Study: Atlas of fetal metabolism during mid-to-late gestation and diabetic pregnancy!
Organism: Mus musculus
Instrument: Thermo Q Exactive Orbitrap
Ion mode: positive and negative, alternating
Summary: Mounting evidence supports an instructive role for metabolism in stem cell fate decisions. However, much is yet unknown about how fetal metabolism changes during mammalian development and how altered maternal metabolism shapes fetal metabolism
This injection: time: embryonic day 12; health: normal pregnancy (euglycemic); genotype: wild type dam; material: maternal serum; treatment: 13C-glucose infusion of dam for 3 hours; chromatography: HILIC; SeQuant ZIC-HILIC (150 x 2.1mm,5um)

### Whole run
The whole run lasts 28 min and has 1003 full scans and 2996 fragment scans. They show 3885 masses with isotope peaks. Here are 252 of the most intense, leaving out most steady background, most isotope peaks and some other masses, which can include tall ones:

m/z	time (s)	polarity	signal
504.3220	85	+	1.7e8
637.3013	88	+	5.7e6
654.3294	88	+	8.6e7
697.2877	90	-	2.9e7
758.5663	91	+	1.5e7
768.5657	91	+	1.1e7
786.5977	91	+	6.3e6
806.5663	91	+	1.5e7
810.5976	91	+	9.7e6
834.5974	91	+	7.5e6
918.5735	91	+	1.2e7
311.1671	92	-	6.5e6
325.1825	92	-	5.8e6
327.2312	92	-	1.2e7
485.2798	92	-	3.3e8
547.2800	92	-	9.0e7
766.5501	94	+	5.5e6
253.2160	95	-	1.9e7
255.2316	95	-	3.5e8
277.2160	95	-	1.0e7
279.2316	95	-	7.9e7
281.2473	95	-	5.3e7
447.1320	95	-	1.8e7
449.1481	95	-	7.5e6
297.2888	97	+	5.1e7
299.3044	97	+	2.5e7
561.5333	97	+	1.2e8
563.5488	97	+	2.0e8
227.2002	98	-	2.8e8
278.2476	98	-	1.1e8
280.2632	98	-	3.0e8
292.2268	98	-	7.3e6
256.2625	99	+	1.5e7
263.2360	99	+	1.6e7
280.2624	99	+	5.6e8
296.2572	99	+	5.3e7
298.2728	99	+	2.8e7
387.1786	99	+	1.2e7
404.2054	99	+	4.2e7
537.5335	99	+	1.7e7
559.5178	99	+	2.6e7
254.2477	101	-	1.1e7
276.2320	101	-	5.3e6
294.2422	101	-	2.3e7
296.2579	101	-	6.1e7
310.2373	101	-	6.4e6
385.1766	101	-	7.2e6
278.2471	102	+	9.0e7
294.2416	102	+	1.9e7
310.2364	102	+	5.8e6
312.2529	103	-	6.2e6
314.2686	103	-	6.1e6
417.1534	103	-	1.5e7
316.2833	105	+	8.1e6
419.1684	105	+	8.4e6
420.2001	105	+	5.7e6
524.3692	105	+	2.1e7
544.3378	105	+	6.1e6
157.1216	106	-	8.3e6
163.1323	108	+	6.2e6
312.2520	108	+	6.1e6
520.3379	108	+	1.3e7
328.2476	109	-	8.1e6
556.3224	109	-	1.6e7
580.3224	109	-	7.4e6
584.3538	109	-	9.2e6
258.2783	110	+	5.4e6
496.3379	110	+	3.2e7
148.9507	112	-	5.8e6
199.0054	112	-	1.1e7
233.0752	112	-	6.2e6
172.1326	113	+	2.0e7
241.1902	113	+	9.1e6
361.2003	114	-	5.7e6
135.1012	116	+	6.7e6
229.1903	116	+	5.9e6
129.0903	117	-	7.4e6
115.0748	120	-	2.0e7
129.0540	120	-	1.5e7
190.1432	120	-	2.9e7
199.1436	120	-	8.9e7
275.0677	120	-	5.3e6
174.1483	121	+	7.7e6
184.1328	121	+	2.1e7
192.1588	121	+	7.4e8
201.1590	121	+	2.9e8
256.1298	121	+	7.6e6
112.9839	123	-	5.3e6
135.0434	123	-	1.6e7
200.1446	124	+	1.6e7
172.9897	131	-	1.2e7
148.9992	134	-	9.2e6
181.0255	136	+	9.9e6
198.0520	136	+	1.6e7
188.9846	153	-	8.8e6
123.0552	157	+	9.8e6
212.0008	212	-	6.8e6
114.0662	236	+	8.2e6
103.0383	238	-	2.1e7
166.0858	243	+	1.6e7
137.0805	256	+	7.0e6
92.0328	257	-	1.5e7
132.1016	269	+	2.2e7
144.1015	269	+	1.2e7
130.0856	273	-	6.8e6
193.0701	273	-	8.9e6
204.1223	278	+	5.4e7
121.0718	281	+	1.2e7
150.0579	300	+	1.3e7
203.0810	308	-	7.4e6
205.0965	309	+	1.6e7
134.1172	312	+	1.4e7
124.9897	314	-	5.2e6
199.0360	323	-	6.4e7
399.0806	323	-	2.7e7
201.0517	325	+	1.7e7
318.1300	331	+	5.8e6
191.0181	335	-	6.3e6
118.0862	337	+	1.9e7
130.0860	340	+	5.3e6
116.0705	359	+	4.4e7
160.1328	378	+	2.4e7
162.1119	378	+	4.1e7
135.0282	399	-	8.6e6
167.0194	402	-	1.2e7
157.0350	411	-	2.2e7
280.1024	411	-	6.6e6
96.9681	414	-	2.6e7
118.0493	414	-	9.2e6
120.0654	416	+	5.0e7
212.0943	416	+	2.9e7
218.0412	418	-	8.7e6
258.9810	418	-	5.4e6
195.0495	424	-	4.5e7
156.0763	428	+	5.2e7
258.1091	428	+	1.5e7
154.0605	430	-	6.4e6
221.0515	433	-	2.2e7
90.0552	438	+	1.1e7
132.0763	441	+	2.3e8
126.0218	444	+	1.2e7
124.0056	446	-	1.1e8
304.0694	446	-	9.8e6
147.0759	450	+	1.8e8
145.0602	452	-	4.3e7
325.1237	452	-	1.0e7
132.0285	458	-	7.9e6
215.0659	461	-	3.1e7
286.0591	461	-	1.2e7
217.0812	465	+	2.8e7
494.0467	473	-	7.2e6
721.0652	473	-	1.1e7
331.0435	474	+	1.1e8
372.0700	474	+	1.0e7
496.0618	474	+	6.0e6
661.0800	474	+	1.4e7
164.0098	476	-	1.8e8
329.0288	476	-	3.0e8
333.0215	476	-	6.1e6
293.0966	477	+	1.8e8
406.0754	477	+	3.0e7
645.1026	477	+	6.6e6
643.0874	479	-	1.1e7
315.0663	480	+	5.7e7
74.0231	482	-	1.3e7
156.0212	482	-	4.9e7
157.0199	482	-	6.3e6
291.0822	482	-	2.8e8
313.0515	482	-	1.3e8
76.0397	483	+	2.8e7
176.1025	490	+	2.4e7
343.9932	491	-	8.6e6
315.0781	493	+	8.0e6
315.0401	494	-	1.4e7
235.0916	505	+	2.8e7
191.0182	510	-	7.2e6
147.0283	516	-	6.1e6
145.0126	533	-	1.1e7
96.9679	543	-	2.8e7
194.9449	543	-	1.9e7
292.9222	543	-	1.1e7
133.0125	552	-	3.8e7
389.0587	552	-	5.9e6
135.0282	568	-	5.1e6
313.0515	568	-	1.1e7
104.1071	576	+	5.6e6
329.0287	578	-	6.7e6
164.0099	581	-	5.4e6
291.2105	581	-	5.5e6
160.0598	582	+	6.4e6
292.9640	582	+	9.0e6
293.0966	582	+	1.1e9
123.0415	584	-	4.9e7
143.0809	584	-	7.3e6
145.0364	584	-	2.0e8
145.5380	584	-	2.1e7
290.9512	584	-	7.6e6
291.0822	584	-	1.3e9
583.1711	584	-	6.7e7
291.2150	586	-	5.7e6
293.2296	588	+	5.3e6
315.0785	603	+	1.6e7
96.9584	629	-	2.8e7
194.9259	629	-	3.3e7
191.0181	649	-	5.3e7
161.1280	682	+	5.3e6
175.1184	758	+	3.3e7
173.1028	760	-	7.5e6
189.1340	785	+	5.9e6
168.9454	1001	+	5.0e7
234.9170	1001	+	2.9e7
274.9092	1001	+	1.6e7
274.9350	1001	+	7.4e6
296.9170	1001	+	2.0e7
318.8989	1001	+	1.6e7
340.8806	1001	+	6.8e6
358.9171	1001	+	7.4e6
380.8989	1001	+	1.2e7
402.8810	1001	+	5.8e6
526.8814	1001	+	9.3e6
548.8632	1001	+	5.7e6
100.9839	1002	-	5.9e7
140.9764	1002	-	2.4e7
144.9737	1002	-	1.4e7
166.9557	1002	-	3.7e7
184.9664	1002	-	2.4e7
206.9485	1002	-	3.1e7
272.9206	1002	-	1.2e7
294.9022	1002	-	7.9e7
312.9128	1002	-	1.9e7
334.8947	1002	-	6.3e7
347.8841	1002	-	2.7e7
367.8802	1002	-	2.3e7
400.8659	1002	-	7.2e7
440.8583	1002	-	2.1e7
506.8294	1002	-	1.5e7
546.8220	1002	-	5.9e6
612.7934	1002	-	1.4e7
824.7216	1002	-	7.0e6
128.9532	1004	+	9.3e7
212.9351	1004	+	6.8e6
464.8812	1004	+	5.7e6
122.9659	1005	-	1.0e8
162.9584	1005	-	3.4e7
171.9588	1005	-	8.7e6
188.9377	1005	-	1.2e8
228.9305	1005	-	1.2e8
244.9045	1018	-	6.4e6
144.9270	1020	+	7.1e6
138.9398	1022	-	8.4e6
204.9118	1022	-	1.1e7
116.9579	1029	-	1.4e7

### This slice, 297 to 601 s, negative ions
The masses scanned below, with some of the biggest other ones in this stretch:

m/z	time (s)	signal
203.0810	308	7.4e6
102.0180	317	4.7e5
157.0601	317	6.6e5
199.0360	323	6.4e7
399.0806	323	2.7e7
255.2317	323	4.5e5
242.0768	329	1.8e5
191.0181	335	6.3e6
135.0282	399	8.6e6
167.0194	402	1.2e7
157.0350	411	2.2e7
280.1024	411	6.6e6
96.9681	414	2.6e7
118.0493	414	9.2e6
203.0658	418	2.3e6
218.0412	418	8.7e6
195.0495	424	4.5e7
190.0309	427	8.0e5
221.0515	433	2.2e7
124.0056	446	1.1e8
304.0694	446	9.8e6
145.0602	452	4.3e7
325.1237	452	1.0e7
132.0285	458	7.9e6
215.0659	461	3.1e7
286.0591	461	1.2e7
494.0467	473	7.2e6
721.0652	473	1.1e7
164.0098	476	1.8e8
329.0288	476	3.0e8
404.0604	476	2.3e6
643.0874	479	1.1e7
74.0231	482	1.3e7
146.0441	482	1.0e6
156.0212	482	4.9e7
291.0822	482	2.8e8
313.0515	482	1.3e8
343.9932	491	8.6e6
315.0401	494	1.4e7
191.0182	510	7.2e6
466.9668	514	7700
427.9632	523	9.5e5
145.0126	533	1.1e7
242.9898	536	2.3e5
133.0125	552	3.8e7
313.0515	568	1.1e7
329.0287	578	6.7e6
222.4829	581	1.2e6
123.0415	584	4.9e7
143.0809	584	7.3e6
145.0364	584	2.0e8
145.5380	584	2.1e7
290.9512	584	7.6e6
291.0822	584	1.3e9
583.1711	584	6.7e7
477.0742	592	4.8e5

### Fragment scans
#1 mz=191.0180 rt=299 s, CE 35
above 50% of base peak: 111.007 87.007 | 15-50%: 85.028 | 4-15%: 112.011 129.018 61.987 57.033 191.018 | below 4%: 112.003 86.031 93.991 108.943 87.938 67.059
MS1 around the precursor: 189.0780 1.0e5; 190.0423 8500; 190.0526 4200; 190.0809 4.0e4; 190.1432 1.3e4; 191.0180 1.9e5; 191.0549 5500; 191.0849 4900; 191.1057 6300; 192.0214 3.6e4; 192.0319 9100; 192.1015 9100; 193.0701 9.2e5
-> Ion formula C6H7O7-; adduct and structure open. A better scan would help confirm this. Much of the strong signal is not assigned to this ion.

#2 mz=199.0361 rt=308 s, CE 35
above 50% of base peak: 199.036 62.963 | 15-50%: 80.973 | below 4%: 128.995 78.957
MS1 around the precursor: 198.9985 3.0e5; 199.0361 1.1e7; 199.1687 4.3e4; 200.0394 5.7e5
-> Best ion formula, uncertain: C5H12O6P-. Much of the strong signal is not assigned to this ion.

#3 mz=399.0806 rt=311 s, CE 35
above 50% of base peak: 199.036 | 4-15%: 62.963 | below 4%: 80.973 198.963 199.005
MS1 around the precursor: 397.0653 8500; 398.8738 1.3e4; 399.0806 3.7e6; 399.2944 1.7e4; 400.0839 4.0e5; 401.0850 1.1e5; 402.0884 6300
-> The ion at 199.036 would be the monomer if this is a proton-bound dimer. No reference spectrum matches. Ranked ion formulas (unconfirmed): C12H20N2O11P-, score 0.11.

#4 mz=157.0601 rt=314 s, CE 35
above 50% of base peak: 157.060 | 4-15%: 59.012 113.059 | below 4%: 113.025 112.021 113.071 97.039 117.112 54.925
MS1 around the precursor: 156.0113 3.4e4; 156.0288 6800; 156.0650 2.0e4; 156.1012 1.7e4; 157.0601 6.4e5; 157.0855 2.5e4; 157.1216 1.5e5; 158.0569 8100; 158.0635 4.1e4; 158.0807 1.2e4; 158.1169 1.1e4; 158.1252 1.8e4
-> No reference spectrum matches. No formula scored well. Neutral losses: CO2 to 113.071, C2H4O2 to 97.039.

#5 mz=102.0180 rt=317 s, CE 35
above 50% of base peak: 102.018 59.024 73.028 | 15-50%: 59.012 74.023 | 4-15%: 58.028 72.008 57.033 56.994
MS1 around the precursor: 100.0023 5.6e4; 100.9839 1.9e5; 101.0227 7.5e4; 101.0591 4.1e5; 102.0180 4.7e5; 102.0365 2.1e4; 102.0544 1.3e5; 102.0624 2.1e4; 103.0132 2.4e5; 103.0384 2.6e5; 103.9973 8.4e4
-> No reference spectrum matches. No formula scored well. Neutral losses: CO to 74.023, CH2O to 72.008, HNCO to 59.012, CO2 to 58.028.

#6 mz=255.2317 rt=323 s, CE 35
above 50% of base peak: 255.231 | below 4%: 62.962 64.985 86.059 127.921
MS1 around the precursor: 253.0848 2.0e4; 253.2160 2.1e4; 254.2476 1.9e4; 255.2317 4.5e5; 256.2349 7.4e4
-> Best ion formula, uncertain: C16H31O2-.

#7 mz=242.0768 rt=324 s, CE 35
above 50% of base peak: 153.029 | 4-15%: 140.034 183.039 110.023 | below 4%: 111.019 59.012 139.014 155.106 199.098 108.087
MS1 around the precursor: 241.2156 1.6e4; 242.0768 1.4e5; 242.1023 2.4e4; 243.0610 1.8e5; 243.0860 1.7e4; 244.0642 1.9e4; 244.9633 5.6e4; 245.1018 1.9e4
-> Ion formula C9H12N3O5-; adduct and structure open. Much of the strong signal is not assigned to this ion.

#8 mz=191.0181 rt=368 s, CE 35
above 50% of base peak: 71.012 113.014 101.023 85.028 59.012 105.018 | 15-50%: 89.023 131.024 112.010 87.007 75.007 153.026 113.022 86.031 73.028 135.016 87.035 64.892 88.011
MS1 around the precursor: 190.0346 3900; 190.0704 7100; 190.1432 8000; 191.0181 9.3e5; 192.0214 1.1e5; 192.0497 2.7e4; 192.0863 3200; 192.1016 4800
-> Best ion formula, uncertain: C6H7O7-. A better scan would help confirm this. Much of the strong signal is not assigned to this ion.

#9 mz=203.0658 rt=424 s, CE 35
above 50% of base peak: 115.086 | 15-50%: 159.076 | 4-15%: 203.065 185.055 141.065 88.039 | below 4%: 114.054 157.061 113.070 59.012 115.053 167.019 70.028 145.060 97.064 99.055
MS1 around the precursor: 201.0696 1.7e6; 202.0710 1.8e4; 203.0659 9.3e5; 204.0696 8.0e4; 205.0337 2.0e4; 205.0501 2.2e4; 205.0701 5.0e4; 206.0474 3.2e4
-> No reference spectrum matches. No formula scored well. Neutral losses: H2O to 185.055, CO2 to 159.076.

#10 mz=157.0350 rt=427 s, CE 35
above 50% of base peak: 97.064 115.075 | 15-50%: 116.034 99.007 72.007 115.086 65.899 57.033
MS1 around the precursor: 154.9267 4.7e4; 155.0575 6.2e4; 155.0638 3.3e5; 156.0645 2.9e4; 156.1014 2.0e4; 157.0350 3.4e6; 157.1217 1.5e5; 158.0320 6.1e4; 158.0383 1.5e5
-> Ion formula C4H5N4O3-; adduct and structure open. A better scan would help confirm this. Much of the strong signal is not assigned to this ion.

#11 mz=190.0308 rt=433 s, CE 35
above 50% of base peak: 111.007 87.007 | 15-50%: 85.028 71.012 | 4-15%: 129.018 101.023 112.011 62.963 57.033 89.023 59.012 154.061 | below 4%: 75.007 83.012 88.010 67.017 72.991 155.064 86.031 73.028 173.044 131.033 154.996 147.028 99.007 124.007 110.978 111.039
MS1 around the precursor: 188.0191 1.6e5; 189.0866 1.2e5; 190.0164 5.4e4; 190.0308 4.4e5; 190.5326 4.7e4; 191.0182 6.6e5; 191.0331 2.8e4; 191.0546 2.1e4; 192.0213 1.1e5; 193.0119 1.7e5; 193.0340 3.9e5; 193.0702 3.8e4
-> Likely multiply charged ion. This ion alone may not settle the call.

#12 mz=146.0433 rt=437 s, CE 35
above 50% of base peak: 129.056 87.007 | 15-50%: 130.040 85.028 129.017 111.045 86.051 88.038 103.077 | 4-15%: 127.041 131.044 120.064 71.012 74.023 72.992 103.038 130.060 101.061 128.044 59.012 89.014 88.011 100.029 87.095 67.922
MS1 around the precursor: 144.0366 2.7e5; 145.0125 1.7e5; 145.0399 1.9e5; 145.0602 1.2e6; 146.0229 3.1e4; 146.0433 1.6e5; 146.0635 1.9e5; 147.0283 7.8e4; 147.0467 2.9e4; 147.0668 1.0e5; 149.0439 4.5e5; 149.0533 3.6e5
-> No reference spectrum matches. No formula scored well. The spectrum may be mixed.

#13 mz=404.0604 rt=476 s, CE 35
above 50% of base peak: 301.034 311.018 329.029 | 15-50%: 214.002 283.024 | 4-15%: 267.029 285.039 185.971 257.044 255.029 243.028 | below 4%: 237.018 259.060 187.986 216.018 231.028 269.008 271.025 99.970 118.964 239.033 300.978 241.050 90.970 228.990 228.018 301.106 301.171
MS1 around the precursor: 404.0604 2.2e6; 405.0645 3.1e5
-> Best ion formula, uncertain: C18H14NO10-.
Fragment ions: 243.028: C13H7O5- | 257.044: C14H9O5- | 285.039: C15H9O6- | 301.034: C15H9O7- | 329.029: C16H9O8- loss of C2H5NO2

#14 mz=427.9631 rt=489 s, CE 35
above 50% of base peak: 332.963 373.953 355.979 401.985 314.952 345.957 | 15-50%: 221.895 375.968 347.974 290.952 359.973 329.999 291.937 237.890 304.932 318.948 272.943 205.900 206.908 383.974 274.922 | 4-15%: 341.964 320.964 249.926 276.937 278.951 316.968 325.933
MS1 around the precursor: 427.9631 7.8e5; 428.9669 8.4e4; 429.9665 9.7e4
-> Likely inorganic or metal-containing ion.

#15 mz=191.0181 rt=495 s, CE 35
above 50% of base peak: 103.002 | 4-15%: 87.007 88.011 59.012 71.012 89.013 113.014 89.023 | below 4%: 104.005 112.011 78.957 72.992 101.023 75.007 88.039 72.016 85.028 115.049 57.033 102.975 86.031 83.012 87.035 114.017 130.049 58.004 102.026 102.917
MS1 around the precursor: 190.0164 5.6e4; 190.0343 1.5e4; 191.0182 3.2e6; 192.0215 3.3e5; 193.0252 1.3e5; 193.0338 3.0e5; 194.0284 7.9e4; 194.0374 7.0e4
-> C6H7O7-; most likely C6H8O7 as [M-H]-. No structure assigned. Much of the strong signal is not assigned to this ion.

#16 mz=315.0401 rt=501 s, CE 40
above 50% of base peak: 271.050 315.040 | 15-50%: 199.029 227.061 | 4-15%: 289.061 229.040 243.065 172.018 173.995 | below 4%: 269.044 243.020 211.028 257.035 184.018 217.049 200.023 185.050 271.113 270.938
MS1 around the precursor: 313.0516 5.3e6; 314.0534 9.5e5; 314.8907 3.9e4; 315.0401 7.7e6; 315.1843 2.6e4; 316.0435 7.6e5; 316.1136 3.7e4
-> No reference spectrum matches. No formula scored well. Neutral losses: CO2 to 271.050, C3H2O3 to 229.040.

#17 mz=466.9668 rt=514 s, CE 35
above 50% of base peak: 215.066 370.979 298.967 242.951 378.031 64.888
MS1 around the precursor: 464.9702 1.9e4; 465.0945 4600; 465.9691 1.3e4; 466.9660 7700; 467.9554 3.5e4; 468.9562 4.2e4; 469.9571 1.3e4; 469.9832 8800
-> Likely inorganic or metal-containing ion.

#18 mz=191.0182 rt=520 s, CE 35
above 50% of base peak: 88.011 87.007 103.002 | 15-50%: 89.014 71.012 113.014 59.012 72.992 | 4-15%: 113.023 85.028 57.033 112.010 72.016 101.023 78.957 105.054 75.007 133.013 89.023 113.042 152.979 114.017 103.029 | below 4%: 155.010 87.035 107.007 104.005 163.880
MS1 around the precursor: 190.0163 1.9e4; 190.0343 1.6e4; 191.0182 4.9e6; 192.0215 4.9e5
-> Best ion formula, uncertain: C6H7O7-. Much of the strong signal is not assigned to this ion.

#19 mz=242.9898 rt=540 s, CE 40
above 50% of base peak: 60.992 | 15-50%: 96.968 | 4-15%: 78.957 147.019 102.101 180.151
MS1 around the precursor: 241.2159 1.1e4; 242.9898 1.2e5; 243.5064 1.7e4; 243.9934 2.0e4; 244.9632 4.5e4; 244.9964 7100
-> Ion formula C6H8ClO8-; adduct and structure open. This ion alone may not settle the call. Much of the strong signal is not assigned to this ion.

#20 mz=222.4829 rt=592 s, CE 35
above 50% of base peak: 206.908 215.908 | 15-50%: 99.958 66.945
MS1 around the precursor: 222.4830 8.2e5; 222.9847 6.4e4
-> Likely multiply charged ion. This ion alone may not settle the call.

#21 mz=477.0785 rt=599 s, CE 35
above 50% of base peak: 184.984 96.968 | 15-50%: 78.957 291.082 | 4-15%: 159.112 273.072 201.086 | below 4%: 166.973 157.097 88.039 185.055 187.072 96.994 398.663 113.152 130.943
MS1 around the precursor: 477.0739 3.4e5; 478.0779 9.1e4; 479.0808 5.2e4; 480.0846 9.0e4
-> Likely inorganic or metal-containing ion.

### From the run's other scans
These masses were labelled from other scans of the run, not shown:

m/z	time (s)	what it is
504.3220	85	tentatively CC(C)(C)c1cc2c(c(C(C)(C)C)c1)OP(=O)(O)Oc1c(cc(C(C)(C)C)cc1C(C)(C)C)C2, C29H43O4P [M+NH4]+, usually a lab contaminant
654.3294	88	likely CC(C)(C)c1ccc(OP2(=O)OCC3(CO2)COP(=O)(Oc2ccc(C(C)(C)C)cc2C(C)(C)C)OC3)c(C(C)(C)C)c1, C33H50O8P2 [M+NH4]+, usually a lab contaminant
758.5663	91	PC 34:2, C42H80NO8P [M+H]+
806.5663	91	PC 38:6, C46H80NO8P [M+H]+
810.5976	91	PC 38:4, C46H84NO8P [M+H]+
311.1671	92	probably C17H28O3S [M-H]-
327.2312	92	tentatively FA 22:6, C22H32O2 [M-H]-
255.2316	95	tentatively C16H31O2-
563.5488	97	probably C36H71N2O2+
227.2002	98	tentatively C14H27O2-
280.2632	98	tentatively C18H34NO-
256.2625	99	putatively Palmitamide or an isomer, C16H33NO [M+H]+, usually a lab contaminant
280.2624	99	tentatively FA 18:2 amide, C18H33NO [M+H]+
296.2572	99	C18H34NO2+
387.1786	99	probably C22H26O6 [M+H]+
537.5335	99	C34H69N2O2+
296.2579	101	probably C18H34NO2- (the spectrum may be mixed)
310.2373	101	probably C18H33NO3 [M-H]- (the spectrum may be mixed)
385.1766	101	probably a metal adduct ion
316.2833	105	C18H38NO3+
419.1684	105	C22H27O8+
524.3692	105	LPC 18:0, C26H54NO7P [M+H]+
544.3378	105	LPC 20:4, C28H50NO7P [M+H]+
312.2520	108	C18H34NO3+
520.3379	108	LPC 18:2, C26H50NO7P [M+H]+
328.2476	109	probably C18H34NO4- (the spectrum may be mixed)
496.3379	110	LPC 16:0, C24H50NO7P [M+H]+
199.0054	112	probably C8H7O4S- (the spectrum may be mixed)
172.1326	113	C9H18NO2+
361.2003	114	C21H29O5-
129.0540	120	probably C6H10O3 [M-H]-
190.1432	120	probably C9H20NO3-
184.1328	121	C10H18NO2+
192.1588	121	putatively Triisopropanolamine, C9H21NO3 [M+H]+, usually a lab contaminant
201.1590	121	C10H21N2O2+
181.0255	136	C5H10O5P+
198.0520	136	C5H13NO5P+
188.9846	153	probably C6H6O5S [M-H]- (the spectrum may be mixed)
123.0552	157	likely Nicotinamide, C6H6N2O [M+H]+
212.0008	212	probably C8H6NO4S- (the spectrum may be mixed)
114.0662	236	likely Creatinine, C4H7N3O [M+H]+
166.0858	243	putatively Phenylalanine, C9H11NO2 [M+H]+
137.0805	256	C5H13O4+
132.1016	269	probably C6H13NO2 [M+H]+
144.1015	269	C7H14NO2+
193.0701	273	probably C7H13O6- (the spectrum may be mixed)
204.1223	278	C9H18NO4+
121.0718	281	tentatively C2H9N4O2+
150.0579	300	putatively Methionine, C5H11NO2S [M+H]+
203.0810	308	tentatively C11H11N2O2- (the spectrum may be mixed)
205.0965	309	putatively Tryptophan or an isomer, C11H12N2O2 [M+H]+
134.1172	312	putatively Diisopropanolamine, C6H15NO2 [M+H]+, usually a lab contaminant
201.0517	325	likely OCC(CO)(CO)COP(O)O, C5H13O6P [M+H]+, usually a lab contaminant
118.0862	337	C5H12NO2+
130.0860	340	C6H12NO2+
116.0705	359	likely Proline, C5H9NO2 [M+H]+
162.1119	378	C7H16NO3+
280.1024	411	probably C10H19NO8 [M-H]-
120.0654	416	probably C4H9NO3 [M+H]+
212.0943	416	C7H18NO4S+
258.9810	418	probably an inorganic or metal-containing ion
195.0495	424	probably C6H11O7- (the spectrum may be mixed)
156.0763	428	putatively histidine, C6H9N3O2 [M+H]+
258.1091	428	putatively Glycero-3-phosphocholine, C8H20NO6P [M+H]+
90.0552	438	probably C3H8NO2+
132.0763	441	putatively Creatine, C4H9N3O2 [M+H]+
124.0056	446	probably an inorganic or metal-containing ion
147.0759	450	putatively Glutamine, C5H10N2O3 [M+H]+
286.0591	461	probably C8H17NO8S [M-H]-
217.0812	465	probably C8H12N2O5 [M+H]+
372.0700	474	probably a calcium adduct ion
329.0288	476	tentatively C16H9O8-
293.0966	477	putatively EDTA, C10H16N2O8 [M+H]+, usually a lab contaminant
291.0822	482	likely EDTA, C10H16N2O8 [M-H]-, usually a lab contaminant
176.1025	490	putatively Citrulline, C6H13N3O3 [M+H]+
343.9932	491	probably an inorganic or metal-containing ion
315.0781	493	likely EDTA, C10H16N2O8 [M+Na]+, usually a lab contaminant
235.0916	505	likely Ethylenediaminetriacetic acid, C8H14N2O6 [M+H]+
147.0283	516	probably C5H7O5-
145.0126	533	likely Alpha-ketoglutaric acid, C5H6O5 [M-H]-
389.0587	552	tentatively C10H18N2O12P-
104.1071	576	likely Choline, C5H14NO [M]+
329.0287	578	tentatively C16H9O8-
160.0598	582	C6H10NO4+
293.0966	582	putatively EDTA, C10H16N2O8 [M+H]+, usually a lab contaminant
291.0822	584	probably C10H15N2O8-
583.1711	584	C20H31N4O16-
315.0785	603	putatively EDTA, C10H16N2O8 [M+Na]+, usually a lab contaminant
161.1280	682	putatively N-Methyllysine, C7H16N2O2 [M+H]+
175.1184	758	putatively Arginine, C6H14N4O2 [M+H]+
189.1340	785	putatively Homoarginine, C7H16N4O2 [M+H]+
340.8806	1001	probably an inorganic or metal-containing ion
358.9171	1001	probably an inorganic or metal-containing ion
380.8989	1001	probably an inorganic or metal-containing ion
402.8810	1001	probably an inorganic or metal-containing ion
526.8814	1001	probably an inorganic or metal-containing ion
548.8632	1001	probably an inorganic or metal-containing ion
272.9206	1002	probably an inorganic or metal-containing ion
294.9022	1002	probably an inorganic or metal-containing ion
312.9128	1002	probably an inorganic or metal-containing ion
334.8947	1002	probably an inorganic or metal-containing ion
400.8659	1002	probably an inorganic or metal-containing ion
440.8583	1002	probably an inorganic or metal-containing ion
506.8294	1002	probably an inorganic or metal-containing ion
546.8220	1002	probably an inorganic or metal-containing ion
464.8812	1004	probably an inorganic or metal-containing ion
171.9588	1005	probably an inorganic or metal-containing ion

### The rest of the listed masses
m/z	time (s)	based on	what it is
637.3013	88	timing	probably [M+H]+ of the molecule that gives 654.3294 (C33H50O8P2), usually a lab contaminant
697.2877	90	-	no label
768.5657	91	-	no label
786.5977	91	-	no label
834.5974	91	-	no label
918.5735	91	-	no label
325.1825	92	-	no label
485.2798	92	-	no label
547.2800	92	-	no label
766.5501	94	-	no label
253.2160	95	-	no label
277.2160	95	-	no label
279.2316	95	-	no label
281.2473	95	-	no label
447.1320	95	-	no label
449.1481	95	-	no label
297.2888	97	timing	probably [M+NH4]+ of the molecule that gives 280.2624 (tentatively FA 18:2 amide)
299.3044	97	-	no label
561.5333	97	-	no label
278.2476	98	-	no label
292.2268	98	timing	probably [M-H-H2O]- of the molecule that gives 310.2373 (C18H33NO3)
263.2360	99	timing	probably [M+H-NH3]+ of the molecule that gives 280.2624 (tentatively FA 18:2 amide)
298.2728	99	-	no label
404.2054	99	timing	probably [M+NH4]+ of the molecule that gives 387.1786 (C22H26O6)
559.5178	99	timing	probably [2M+H]+ of the molecule that gives 280.2624 (tentatively FA 18:2 amide)
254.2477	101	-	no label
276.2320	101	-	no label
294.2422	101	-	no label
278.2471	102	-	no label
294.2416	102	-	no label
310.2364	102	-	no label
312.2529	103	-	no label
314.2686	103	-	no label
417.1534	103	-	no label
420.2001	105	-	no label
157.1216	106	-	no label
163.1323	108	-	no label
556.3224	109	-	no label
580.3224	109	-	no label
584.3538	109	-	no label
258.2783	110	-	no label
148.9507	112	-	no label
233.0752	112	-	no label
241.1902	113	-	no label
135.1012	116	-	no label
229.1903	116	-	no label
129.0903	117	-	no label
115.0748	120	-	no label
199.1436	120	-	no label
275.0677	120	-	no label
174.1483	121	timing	probably [M+H-H2O]+ of the molecule that gives 192.1588 (putatively Triisopropanolamine), usually a lab contaminant
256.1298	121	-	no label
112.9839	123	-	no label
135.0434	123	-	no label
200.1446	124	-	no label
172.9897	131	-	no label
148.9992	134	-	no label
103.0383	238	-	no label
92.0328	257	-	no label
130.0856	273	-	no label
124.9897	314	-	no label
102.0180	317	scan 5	no label
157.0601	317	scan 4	no label
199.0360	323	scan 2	tentatively C5H12O6P- (the spectrum may be mixed)
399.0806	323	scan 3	no label
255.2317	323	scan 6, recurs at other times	tentatively C16H31O2- (perhaps background, or a peak's tail)
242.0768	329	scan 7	probably C9H12N3O5- (the spectrum may be mixed)
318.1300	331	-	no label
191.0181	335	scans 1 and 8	probably C6H7O7- (the spectrum may be mixed)
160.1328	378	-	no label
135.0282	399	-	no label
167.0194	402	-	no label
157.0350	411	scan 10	probably C4H5N4O3- (the spectrum may be mixed)
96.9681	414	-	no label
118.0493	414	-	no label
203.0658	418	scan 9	no label
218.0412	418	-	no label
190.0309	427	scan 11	probably a multiply charged ion
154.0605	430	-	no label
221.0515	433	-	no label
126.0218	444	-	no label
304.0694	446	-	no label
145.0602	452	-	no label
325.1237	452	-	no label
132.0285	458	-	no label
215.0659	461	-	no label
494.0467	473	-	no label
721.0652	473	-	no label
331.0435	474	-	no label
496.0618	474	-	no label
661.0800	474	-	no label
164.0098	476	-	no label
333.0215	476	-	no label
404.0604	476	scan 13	tentatively C18H14NO10-
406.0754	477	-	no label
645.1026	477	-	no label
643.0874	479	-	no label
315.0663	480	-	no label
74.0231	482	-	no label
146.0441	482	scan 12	no label
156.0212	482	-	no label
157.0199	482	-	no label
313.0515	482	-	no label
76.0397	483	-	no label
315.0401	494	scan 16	no label
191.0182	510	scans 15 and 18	probably C6H8O7 [M-H]- (the spectrum may be mixed)
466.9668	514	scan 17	probably an inorganic or metal-containing ion
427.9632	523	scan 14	probably an inorganic or metal-containing ion
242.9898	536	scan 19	probably C6H8ClO8- (the spectrum may be mixed)
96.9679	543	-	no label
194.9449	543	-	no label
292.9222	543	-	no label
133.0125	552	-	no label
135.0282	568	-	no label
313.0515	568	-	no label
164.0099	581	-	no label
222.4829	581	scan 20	probably a multiply charged ion
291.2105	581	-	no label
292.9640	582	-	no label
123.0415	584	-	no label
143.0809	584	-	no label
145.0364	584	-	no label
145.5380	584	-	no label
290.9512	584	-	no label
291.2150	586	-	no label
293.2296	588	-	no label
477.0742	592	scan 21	probably an inorganic or metal-containing ion
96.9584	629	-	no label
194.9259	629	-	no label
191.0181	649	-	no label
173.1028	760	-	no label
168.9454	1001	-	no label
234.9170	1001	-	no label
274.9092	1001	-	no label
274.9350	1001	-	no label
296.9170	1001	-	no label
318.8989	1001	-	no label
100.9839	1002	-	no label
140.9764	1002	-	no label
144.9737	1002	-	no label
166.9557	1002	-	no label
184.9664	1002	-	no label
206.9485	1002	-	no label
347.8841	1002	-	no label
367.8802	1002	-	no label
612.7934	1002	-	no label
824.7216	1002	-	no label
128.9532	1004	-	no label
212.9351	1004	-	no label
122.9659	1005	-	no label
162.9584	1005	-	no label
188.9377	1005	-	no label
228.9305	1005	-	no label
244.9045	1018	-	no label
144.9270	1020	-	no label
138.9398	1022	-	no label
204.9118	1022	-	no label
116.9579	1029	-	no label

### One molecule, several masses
- At 88 s, 2 masses probably come from one molecule, likely CC(C)(C)c1ccc(OP2(=O)OCC3(CO2)COP(=O)(Oc2ccc(C(C)(C)C)cc2C(C)(C)C)OC3)c(C(C)(C)C)c1 (C33H50O8P2), usually a lab contaminant: 654.3294 [M+NH4]+ and 637.3013 [M+H]+.
- At 99 s, 4 masses probably come from one molecule, tentatively FA 18:2 amide (C18H33NO): 280.2624 [M+H]+, 297.2888 [M+NH4]+, 559.5178 [2M+H]+ and 263.2360 [M+H-NH3]+.
- At 99 s, 2 masses probably come from one molecule, C22H26O6: 387.1786 [M+H]+ and 404.2054 [M+NH4]+.
- At 101 s, 2 masses probably come from one molecule, C18H33NO3: 310.2373 [M-H]- and 292.2268 [M-H-H2O]-.
- At 121 s, 2 masses probably come from one molecule, putatively Triisopropanolamine (C9H21NO3), usually a lab contaminant: 192.1588 [M+H]+ and 174.1483 [M+H-H2O]+.